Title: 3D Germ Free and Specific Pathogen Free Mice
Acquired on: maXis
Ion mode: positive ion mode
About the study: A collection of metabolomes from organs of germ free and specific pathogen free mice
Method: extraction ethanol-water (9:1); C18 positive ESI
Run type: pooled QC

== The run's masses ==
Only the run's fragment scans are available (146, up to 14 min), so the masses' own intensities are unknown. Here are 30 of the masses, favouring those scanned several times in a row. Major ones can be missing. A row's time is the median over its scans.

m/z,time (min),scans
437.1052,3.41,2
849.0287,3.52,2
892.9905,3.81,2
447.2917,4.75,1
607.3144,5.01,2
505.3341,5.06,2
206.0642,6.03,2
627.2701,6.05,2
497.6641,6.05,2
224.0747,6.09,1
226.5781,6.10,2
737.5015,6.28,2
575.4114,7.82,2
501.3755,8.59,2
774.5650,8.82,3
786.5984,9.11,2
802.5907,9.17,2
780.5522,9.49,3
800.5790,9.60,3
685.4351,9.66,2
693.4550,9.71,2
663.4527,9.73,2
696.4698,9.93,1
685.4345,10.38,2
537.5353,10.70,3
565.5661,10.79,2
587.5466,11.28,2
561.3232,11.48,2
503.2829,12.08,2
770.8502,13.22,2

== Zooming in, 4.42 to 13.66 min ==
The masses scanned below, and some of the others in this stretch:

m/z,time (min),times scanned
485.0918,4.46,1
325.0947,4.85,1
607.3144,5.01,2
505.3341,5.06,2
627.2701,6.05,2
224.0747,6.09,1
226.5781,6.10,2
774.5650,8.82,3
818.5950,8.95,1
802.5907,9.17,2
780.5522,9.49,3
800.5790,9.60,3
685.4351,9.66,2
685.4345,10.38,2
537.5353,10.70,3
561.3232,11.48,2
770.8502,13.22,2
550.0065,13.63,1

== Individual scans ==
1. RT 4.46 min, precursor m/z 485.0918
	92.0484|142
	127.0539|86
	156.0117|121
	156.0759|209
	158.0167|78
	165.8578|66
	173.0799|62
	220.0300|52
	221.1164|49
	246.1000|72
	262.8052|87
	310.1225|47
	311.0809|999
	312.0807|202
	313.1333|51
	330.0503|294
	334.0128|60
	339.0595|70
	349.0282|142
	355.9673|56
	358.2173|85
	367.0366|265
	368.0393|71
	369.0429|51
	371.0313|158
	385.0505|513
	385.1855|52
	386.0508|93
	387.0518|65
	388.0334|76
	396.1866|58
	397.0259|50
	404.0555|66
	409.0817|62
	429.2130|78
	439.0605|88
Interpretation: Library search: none. Formula: undetermined.

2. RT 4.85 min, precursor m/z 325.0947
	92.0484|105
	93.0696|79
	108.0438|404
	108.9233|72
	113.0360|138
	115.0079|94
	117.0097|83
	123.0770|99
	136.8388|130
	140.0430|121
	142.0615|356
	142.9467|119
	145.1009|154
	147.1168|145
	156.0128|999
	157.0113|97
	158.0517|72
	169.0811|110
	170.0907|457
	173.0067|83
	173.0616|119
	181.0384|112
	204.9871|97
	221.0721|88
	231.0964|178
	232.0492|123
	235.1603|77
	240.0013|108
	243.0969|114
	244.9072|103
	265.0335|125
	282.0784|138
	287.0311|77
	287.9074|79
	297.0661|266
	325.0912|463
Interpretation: Ion formula probably C13H17N4O4S+.

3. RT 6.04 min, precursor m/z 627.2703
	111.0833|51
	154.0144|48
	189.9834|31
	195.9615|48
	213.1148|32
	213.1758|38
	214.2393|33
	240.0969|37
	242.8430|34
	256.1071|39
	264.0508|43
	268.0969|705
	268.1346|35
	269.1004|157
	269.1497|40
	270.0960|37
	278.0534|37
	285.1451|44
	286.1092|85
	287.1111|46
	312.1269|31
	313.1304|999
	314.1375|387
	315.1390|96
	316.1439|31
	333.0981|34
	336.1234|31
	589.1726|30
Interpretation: Ion formula probably C36H39N2O8+.
Peaks: 314.1375 C18H20NO4+; 313.1304 C18H19NO4+•; 287.1111 C13H19O7+; 285.1451 C13H21N2O5+; 269.1497 C13H21N2O4+; 268.0969 C16H14NO3+; 264.0508 C12H10NO6+; 154.0144 C6H4NO4+
Ranked candidates for C36H38N2O8 [M+H]+: CCOC(=O)C(C1=NCCCCC1)=C(O)c1ccccc1C(=O)N1CCCCC=C1C(C(=O)OCC)=C1OC(=O)c2ccccc21: 20%; CCOC(=O)C(C1=CCCCCN1C(=O)c1ccccc1C(=O)C(C(=O)OCC)C1=NCCCCC1)=C1OC(=O)c2ccccc21: 10%; other: 70%

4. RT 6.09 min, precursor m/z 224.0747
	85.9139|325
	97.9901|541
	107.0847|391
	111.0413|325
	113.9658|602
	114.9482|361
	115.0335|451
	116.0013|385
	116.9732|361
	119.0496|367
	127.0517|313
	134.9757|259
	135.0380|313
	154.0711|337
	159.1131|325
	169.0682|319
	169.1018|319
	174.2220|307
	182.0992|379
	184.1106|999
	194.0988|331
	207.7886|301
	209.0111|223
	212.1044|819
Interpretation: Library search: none. Formula: undetermined.

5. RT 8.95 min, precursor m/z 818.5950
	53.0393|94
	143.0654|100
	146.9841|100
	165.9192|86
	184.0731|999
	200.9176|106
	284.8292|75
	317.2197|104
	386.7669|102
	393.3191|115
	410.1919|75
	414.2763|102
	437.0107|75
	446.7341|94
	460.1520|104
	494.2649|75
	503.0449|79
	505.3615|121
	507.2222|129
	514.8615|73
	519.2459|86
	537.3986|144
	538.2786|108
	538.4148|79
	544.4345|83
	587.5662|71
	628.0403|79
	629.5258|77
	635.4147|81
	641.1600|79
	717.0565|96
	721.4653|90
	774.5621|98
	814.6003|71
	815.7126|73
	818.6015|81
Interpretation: Tentatively the lipid PS 38:1 (C44H84NO10P, [M+H]+). This scan alone may not settle the call.
Peaks: 774.5621 C42H81NO9P+ (loss of C2H4O); 629.5258 C37H74O5P+; 538.2786 C24H45NO10P+; 414.2763 C22H41NO4P+; 393.3191 C21H45O6+; 184.0731 C5H15NO4P+; 146.9841 C4H4O4P+; 53.0393 C4H5+

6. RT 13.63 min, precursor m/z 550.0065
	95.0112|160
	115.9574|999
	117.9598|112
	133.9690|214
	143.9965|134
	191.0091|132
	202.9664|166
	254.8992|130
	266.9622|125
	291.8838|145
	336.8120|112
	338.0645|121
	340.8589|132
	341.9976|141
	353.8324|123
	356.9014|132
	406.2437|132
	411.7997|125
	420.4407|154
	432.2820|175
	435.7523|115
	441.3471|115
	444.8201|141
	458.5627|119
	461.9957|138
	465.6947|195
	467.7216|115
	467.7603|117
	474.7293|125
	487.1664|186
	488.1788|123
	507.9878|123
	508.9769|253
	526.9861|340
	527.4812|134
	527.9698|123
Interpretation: Likely inorganic or metal-containing ion.

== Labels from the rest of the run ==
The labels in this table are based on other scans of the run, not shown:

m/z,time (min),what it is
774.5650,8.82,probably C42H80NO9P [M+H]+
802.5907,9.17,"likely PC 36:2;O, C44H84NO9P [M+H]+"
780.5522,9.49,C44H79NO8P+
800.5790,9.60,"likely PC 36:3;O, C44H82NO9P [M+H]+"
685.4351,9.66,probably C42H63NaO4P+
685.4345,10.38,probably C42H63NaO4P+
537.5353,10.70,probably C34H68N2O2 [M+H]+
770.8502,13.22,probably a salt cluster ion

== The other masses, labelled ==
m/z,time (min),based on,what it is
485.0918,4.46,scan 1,unknown
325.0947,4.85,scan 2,tentatively C13H17N4O4S+
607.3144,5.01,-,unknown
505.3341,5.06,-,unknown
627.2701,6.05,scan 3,tentatively C36H39N2O8+
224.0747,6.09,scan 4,unknown
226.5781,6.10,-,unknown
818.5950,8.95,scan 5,"tentatively PS 38:1, C44H84NO10P [M+H]+"
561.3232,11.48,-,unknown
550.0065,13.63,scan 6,probably an inorganic or metal-containing ion